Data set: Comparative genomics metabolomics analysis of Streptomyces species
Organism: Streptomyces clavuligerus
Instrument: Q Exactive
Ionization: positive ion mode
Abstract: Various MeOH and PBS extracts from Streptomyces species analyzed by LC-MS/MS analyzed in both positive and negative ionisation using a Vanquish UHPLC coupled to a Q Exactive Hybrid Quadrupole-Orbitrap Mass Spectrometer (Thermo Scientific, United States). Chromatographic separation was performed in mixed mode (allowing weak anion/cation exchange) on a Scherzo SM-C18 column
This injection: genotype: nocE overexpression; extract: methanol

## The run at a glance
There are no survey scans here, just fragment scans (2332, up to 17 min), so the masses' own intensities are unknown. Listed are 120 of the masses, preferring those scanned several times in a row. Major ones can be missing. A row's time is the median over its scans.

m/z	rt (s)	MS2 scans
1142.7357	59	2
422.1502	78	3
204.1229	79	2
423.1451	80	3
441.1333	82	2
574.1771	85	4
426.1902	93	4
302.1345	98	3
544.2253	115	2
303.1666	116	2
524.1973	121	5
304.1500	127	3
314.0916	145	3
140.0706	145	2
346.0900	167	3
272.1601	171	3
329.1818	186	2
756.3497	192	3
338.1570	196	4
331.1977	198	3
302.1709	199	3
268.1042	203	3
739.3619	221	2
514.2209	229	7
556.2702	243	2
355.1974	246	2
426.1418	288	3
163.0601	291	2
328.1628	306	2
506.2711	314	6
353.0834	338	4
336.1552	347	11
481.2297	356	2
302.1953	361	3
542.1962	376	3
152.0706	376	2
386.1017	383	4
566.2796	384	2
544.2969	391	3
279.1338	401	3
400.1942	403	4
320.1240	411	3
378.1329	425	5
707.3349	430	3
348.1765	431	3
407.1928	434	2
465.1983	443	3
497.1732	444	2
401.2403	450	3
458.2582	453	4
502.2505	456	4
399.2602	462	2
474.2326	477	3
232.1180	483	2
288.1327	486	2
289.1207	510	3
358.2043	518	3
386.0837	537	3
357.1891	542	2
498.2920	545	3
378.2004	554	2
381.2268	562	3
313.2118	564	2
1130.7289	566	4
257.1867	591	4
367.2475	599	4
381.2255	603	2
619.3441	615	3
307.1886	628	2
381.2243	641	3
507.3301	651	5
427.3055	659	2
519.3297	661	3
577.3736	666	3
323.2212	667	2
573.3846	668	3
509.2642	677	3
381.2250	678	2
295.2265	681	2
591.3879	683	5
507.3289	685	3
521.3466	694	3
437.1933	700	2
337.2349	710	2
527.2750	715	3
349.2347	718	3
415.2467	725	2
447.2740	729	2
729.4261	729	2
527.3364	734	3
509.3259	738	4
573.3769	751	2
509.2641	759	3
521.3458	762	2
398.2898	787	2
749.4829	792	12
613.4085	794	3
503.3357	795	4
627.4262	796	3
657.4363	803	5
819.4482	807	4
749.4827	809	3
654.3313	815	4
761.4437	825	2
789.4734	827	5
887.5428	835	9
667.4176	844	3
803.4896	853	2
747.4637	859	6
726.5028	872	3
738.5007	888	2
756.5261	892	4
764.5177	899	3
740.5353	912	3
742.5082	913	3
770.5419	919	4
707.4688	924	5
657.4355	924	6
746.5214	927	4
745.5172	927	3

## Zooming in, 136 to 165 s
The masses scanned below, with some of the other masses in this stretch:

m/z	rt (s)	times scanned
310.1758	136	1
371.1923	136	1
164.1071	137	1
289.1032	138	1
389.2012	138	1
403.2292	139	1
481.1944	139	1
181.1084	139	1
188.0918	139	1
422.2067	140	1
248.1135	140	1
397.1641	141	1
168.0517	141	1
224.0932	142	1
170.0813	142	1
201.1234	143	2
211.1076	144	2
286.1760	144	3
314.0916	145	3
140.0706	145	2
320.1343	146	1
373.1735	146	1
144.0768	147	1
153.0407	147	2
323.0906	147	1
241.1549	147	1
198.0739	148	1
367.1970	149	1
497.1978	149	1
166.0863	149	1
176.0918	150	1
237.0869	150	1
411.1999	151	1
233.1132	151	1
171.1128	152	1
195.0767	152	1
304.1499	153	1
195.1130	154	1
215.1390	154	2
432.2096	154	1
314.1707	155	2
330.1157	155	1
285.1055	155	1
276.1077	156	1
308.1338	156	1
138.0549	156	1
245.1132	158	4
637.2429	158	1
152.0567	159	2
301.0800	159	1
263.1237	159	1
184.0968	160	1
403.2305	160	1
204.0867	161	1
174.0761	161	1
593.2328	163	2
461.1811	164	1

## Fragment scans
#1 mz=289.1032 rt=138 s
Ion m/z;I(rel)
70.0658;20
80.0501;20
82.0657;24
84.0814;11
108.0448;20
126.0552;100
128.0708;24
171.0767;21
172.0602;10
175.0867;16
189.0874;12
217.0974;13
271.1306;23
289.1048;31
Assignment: Ion C11H17N2O7+, likely [M+H]+ of C11H16N2O7; structure open. Confidence 0.90. Class: Carboxylic acids and derivatives.
Peaks:
289.1048 C11H17N2O7+ (precursor)
189.0874 C7H13N2O4+ (C4H4O3 lost)
175.0867 C10H11N2O+
172.0602 C7H10NO4+ (C4H7NO3 lost)
171.0767 C7H11N2O3+ (C4H6O4 lost)
128.0708 C6H10NO2+ (C5H7NO5 lost)
126.0552 C6H8NO2+ (C5H9NO5 lost)
108.0448 C6H6NO+ (C5H11NO6 lost)
84.0814 C5H10N+
82.0657 C5H8N+
80.0501 C5H6N+
70.0658 C4H8N+

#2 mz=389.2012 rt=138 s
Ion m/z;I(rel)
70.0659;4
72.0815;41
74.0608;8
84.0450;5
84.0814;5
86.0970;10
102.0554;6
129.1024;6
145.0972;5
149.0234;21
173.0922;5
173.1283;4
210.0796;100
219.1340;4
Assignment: By mass alone: 173.0922 C7H13N2O3+, 145.0972 C6H13N2O2+, 129.1024 C6H13N2O+, 102.0554 C4H8NO2+, 86.0970 C5H12N+.

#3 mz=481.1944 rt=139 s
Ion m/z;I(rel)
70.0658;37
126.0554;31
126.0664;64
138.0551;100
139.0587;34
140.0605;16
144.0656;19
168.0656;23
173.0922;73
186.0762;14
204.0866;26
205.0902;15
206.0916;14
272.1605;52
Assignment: By mass alone: 173.0922 C7H13N2O3+, 168.0656 C8H10NO3+, 144.0656 C6H10NO3+, 138.0551 C7H8NO2+, 126.0664 C5H8N3O+, 126.0554 C6H8NO2+.

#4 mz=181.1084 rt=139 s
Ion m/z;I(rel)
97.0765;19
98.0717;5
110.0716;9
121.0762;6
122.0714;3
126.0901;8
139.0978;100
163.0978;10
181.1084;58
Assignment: The ion is C8H13N4O+. Confidence 1.00.
Peaks:
181.1084 C8H13N4O+ (precursor)
163.0978 C8H11N4+ (H2O lost)
139.0978 C6H11N4+ (C2H2O lost)
121.0762 C7H9N2+ (CH4N2O lost)
110.0716 C5H8N3+ (C3H5NO lost)
98.0717 C4H8N3+ (C4H5NO lost)
97.0765 C5H9N2+ (C3H4N2O lost)

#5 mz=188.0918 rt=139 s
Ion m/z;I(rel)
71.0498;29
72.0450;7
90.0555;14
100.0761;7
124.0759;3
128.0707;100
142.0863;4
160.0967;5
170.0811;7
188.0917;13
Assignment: The ion is C8H14NO4+. Confidence 1.00.
Peaks:
188.0917 C8H14NO4+ (precursor)
170.0811 C8H12NO3+ (H2O lost)
160.0967 C7H14NO3+ (CO lost)
142.0863 C7H12NO2+ (CH2O2 lost)
128.0707 C6H10NO2+ (C2H4O2 lost)
100.0761 C5H10NO+ (C3H4O3 lost)
90.0555 C3H8NO2+ (C5H6O2 lost)
72.0450 C3H6NO+ (C5H8O3 lost)
71.0498 C4H7O+ (C4H7NO3 lost)

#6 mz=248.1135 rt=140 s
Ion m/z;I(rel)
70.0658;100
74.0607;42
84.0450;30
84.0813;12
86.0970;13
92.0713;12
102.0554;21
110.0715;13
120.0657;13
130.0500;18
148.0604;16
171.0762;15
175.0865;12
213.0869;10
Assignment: Mass differences fit C6H10O4 to 102.0554. By mass alone: 171.0762 C7H11N2O3+, 148.0604 C5H10NO4+, 130.0500 C5H8NO3+, 120.0657 C4H10NO3+, 110.0715 C5H8N3+, 102.0554 C4H8NO2+, 86.0970 C5H12N+, 84.0813 C5H10N+, 84.0450 C4H6NO+. Possible markers: 84.0450 (glutamate or glutamine fragment).

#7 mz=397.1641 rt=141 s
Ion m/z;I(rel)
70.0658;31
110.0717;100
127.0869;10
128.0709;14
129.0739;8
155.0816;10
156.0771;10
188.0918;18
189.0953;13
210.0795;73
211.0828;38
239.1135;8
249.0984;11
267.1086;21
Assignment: By mass alone: 156.0771 C6H10N3O2+, 155.0816 C7H11N2O2+, 128.0709 C6H10NO2+, 127.0869 C6H11N2O+, 110.0717 C5H8N3+. Possible markers: 110.0717 (histidine immonium).

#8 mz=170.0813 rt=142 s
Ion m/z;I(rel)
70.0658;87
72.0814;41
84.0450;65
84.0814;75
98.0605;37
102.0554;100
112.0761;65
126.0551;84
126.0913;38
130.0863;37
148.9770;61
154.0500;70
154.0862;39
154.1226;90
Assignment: The ion is C8H12NO3+. Confidence 0.96.
Peaks:
154.0500 C7H8NO3+ (CH4 lost)
126.0913 C7H12NO+ (CO2 lost)
126.0551 C6H8NO2+ (C2H4O lost)
112.0761 C6H10NO+ (C2H2O2 lost)
102.0554 C4H8NO2+ (C4H4O lost)
98.0605 C5H8NO+ (C3H4O2 lost)
84.0814 C5H10N+ (C3H2O3 lost)
84.0450 C4H6NO+ (C4H6O2 lost)
72.0814 C4H10N+ (C4H2O3 lost)
70.0658 C4H8N+ (C4H4O3 lost)

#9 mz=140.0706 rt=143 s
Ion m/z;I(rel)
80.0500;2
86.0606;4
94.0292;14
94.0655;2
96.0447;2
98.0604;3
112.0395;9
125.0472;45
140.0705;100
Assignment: Ion C7H10NO2+, likely [M+H]+ of C7H9NO2; structure open. Confidence 0.92.
Peaks:
140.0705 C7H10NO2+ (precursor)
125.0472 C6H7NO2+•
112.0395 C5H6NO2+ (C2H4 lost)
98.0604 C5H8NO+ (C2H2O lost)
94.0655 C6H8N+ (CH2O2 lost)
94.0292 C5H4NO+ (C2H6O lost)
86.0606 C4H8NO+ (C3H2O lost)
80.0500 C5H6N+ (C2H4O2 lost)

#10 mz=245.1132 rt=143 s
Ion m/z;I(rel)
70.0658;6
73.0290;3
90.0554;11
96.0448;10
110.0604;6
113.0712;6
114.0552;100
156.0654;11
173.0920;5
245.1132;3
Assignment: The ion is C10H17N2O5+. Confidence 0.99. Class: Carboxylic acids and derivatives.
Peaks:
245.1132 C10H17N2O5+ (precursor)
173.0920 C7H13N2O3+ (C3H4O2 lost)
156.0654 C7H10NO3+ (C3H7NO2 lost)
114.0552 C5H8NO2+ (C5H9NO3 lost)
113.0712 C5H9N2O+ (C5H8O4 lost)
110.0604 C6H8NO+ (C4H9NO4 lost)
96.0448 C5H6NO+ (C5H11NO4 lost)
90.0554 C3H8NO2+ (C7H9NO3 lost)
70.0658 C4H8N+ (C6H9NO5 lost)

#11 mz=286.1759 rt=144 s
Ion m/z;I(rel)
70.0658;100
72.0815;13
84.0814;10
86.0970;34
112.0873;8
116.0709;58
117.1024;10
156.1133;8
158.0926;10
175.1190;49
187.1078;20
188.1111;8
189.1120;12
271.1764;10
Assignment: Ion C13H24N3O4+, likely [M+H]+ of C13H23N3O4; structure open. Confidence 0.97.
Peaks:
189.1120 C9H17O4+ (C4H7N3 lost)
187.1078 C8H15N2O3+ (C5H9NO lost)
158.0926 C6H12N3O2+ (C7H12O2 lost)
156.1133 C7H14N3O+ (C6H10O3 lost)
117.1024 C5H13N2O+ (C8H11NO3 lost)
116.0709 C5H10NO2+ (C8H14N2O2 lost)
112.0873 C5H10N3+ (C8H14O4 lost)
86.0970 C5H12N+
84.0814 C5H10N+
72.0815 C4H10N+
70.0658 C4H8N+

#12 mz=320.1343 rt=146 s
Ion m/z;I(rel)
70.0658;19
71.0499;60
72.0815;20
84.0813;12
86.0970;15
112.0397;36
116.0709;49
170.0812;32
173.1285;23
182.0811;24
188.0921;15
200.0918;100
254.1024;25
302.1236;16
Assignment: Mass differences fit H2O to 302.1236, C5H8O4 to 188.0921. By mass alone: 173.1285 C8H17N2O2+, 170.0812 C8H12NO3+, 116.0709 C5H10NO2+, 112.0397 C5H6NO2+, 86.0970 C5H12N+, 84.0813 C5H10N+.

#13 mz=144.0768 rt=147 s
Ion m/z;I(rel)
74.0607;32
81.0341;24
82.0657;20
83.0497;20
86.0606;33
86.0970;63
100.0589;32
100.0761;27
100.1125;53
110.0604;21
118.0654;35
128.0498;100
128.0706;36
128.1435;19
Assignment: Ion formula probably C5H10N3O2+. Much of the strong signal is not assigned to this ion.

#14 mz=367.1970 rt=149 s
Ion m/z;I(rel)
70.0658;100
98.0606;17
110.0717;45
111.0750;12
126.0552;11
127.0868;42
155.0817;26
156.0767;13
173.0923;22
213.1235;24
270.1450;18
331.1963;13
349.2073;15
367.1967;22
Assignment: By mass alone: 173.0923 C7H13N2O3+, 156.0767 C6H10N3O2+, 155.0817 C7H11N2O2+, 127.0868 C6H11N2O+, 126.0552 C6H8NO2+, 110.0717 C5H8N3+, 98.0606 C5H8NO+. Possible markers: 110.0717 (histidine immonium).

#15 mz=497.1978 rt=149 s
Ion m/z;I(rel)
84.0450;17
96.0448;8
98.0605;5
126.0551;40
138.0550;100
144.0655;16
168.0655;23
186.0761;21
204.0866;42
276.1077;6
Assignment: Neutral formula C19H32N2O13 ([M+H]+); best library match (NAG)(NAM)-None, SMILES CC(=O)NC1C(OC2C(CO)OC(O)C(NC(C)=O)C2OC(C)C(=O)O)OC(CO)C(O)C1O. Class: Organooxygen compounds.
Peaks:
276.1077 C11H18NO7+ from *C1C(CO)OC(O)C(NC(C)=O)C1OC(C)C(=O)O
204.0866 C8H14NO5+ HexNAc oxonium
186.0761 C8H12NO4+
168.0655 C8H10NO3+
144.0655 C6H10NO3+
138.0550 C7H8NO2+
126.0551 C6H8NO2+
98.0605 C5H8NO+
84.0450 C4H6NO+

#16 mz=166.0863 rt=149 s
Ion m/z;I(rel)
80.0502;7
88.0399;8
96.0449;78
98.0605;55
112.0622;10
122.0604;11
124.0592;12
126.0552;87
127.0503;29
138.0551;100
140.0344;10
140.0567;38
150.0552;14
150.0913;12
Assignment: The ion is C9H12NO2+. Confidence 0.99.
Peaks:
150.0552 C8H8NO2+ (CH4 lost)
138.0551 C7H8NO2+ (C2H4 lost)
126.0552 C6H8NO2+ (C3H4 lost)
122.0604 C7H8NO+ (C2H4O lost)
98.0605 C5H8NO+ (C4H4O lost)
96.0449 C5H6NO+ (C4H6O lost)
88.0399 C3H6NO2+ (C6H6 lost)
80.0502 C5H6N+ (C4H6O2 lost)

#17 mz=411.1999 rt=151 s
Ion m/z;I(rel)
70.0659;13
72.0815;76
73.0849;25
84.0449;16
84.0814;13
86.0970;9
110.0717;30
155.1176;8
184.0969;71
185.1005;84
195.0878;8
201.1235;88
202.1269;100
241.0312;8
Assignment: By mass alone: 155.1176 C8H15N2O+, 110.0717 C5H8N3+, 86.0970 C5H12N+, 84.0449 C4H6NO+. Possible markers: 110.0717 (histidine immonium), 84.0449 (glutamate or glutamine fragment).

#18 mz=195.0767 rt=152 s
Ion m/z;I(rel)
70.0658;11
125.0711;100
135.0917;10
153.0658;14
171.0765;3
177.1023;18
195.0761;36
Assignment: The ion is C9H11N2O3+. Confidence 0.98.
Peaks:
195.0761 C9H11N2O3+ (precursor)
153.0658 C7H9N2O2+ (C2H2O lost)
125.0711 C6H9N2O+ (C3H2O2 lost)
70.0658 C4H8N+ (C5H3NO3 lost)
Chance of each structure for C9H12N2O4 [M+H-H2O]+:
O=C(O)CC1NC(=O)C2CCCN2C1=O (0.37)
not listed (0.63)

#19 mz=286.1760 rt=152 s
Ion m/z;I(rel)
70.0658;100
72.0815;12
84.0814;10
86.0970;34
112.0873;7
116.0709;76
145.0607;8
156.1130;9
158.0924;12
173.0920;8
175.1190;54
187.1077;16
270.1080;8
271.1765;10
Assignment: Ion C13H24N3O4+, likely [M+H]+ of C13H23N3O4; structure open. Confidence 0.97.
Peaks:
187.1077 C8H15N2O3+ (C5H9NO lost)
173.0920 C7H13N2O3+ (C6H11NO lost)
158.0924 C6H12N3O2+ (C7H12O2 lost)
156.1130 C7H14N3O+ (C6H10O3 lost)
145.0607 C5H9N2O3+ (C8H15NO lost)
116.0709 C5H10NO2+ (C8H14N2O2 lost)
112.0873 C5H10N3+ (C8H14O4 lost)
86.0970 C5H12N+
84.0814 C5H10N+
72.0815 C4H10N+
70.0658 C4H8N+

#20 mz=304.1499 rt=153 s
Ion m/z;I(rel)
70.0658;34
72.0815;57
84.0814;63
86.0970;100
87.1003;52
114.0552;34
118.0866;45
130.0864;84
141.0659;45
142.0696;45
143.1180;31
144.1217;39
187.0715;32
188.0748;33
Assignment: Ion C12H22N3O6+, likely [M+H]+ of C12H21N3O6; structure open. Confidence 0.97.
Peaks:
187.0715 C7H11N2O4+ (C5H11NO2 lost)
143.1180 C7H15N2O+ (C5H7NO5 lost)
141.0659 C6H9N2O2+ (C6H13NO4 lost)
130.0864 C6H12NO2+ (C6H10N2O4 lost)
118.0866 C5H12NO2+ (C7H10N2O4 lost)
114.0552 C5H8NO2+ (C7H14N2O4 lost)
86.0970 C5H12N+
84.0814 C5H10N+
72.0815 C4H10N+
70.0658 C4H8N+

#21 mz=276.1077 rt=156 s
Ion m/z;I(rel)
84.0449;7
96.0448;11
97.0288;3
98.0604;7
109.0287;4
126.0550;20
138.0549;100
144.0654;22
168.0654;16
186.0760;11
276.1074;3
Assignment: The ion is C11H18NO7+. Confidence 1.00. Class: Organooxygen compounds.
Peaks:
276.1074 C11H18NO7+ (precursor)
186.0760 C8H12NO4+ (C3H6O3 lost)
168.0654 C8H10NO3+ (C3H8O4 lost)
144.0654 C6H10NO3+ (C5H8O4 lost)
138.0549 C7H8NO2+ (C4H10O5 lost)
126.0550 C6H8NO2+ (C5H10O5 lost)
109.0287 C6H5O2+ (C5H13NO5 lost)
98.0604 C5H8NO+ (C6H10O6 lost)
96.0448 C5H6NO+ (C6H12O6 lost)
84.0449 C4H6NO+ (C7H12O6 lost)

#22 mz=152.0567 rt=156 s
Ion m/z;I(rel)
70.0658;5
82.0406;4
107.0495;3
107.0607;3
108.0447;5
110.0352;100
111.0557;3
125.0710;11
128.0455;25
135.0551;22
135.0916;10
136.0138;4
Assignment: The ion is C5H6N5O+. Confidence 0.99.
Peaks:
110.0352 C4H4N3O+ (CH2N2 lost)

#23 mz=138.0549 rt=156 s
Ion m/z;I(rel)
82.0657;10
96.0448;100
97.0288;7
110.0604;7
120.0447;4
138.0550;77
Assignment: The ion is C7H8NO2+. Confidence 1.00.
Peaks:
138.0550 C7H8NO2+ (precursor)
120.0447 C7H6NO+ (H2O lost)
110.0604 C6H8NO+ (CO lost)
97.0288 C5H5O2+ (C2H3N lost)
96.0448 C5H6NO+ (C2H2O lost)
82.0657 C5H8N+ (C2O2 lost)

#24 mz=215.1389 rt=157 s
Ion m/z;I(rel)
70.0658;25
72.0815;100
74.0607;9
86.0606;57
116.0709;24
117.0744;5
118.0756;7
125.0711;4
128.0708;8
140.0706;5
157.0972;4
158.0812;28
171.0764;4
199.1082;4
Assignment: Ion C10H19N2O3+, likely [M+H]+ of C10H18N2O3; structure open. Confidence 0.98. Class: Carboxylic acids and derivatives.
Peaks:
171.0764 C7H11N2O3+ (C3H8 lost)
158.0812 C7H12NO3+ (C3H7N lost)
140.0706 C7H10NO2+ (C3H9NO lost)
128.0708 C6H10NO2+ (C4H9NO lost)
125.0711 C6H9N2O+ (C4H10O2 lost)
116.0709 C5H10NO2+ (C5H9NO lost)
86.0606 C4H8NO+ (C6H11NO2 lost)
74.0607 C3H8NO+ (C7H11NO2 lost)
72.0815 C4H10N+ (C6H9NO3 lost)
70.0658 C4H8N+ (C6H11NO3 lost)

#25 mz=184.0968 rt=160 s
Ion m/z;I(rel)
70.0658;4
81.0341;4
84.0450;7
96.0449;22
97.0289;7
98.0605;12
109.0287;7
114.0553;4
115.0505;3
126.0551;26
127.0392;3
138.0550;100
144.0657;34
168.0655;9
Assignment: The ion is C9H14NO3+. Confidence 0.99.
Peaks:
168.0655 C8H10NO3+ (CH4 lost)
144.0657 C6H10NO3+ (C3H4 lost)
138.0550 C7H8NO2+ (C2H6O lost)
126.0551 C6H8NO2+ (C3H6O lost)
109.0287 C6H5O2+ (C3H9NO lost)
98.0605 C5H8NO+ (C4H6O2 lost)
97.0289 C5H5O2+ (C4H9NO lost)
96.0449 C5H6NO+ (C4H8O2 lost)
84.0450 C4H6NO+ (C5H8O2 lost)

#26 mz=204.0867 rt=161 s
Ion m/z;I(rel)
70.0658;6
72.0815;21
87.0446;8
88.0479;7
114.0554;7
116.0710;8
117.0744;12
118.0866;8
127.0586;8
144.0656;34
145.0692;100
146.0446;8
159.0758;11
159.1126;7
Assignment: Ion C8H14NO5+, likely [M+H]+ of C8H13NO5; structure open. Much of the strong signal is not assigned to this ion.

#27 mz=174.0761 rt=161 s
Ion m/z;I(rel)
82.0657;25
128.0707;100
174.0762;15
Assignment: Ion C7H12NO4+, likely [M+H]+ of C7H11NO4; structure open. Confidence 0.85. Class: Carboxylic acids and derivatives.
Peaks:
174.0762 C7H12NO4+ (precursor)
128.0707 C6H10NO2+ (CH2O2 lost)
82.0657 C5H8N+ (C2H4O4 lost)

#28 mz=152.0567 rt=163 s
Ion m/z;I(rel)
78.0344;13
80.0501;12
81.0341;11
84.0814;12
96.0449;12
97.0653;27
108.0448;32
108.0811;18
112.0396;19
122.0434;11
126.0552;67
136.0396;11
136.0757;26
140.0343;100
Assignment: Ion formula probably C5H6N5O+. A better scan would help confirm this. Much of the strong signal is not assigned to this ion.

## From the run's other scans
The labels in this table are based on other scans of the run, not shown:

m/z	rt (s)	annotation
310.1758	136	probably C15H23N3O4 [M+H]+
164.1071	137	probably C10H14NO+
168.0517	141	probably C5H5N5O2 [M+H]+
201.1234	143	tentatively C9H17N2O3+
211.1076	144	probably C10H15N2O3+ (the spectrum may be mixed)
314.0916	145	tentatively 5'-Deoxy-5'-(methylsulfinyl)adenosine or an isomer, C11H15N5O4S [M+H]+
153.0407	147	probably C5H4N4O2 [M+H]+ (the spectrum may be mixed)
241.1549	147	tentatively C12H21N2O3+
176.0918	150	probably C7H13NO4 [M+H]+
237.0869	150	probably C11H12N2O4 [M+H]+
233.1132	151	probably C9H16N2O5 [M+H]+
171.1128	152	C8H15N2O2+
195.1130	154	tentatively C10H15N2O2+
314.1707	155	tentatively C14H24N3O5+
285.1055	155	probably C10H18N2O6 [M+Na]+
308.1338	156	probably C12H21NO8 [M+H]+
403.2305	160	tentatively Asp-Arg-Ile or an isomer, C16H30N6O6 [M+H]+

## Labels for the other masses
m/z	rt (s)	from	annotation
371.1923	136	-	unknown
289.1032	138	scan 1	probably C11H16N2O7 [M+H]+
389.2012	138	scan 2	unknown
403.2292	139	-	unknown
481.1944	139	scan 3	unknown
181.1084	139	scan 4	C8H13N4O+
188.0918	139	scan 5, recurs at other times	C8H14NO4+ (perhaps background, or a peak's tail)
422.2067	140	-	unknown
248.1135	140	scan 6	unknown
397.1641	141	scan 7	unknown
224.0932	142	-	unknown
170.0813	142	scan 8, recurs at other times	C8H12NO3+ (perhaps background, or a peak's tail)
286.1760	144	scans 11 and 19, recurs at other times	probably C13H23N3O4 [M+H]+ (perhaps background, or a peak's tail)
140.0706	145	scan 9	probably C7H9NO2 [M+H]+
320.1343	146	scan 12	unknown
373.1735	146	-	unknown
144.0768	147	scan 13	tentatively C5H10N3O2+ (the spectrum may be mixed)
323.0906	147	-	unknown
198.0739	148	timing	probably [M+Na]+ of the molecule that gives 176.0918 (C7H13NO4)
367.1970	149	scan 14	unknown
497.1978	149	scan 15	putatively (NAG)(NAM)-None, C19H32N2O13 [M+H]+
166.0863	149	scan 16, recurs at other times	C9H12NO2+ (perhaps background, or a peak's tail)
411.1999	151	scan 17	unknown
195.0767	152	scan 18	C9H11N2O3+
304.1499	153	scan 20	probably C12H21N3O6 [M+H]+
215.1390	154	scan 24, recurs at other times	probably C10H18N2O3 [M+H]+ (perhaps background, or a peak's tail)
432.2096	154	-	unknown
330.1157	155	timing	probably [M+Na]+ of the molecule that gives 308.1338 (C12H21NO8)
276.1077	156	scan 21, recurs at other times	C11H18NO7+ (perhaps background, or a peak's tail)
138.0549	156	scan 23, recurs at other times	C7H8NO2+ (perhaps background, or a peak's tail)
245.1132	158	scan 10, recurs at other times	C10H17N2O5+ (perhaps background, or a peak's tail)
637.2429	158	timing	probably [2M+Na]+ of the molecule that gives 308.1338 (C12H21NO8)
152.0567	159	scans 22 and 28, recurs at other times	C5H6N5O+ (perhaps background, or a peak's tail)
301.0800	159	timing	probably [M+K]+ of the molecule that gives 285.1055 (C10H18N2O6)
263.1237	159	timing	probably [M+H]+ of the molecule that gives 285.1055 (C10H18N2O6)
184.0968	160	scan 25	C9H14NO3+
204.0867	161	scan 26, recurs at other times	probably C8H13NO5 [M+H]+ (the spectrum may be mixed) (perhaps background, or a peak's tail)
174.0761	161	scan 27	probably C7H11NO4 [M+H]+
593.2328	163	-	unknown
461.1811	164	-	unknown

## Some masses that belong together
- At 150 s, 2 masses probably come from one molecule, C7H13NO4: 176.0918 [M+H]+ and 198.0739 [M+Na]+.
- At 155 s, 3 masses probably come from one molecule, C10H18N2O6: 285.1055 [M+Na]+, 263.1237 [M+H]+ and 301.0800 [M+K]+.
- At 156 s, 3 masses probably come from one molecule, C12H21NO8: 308.1338 [M+H]+, 330.1157 [M+Na]+ and 637.2429 [2M+Na]+.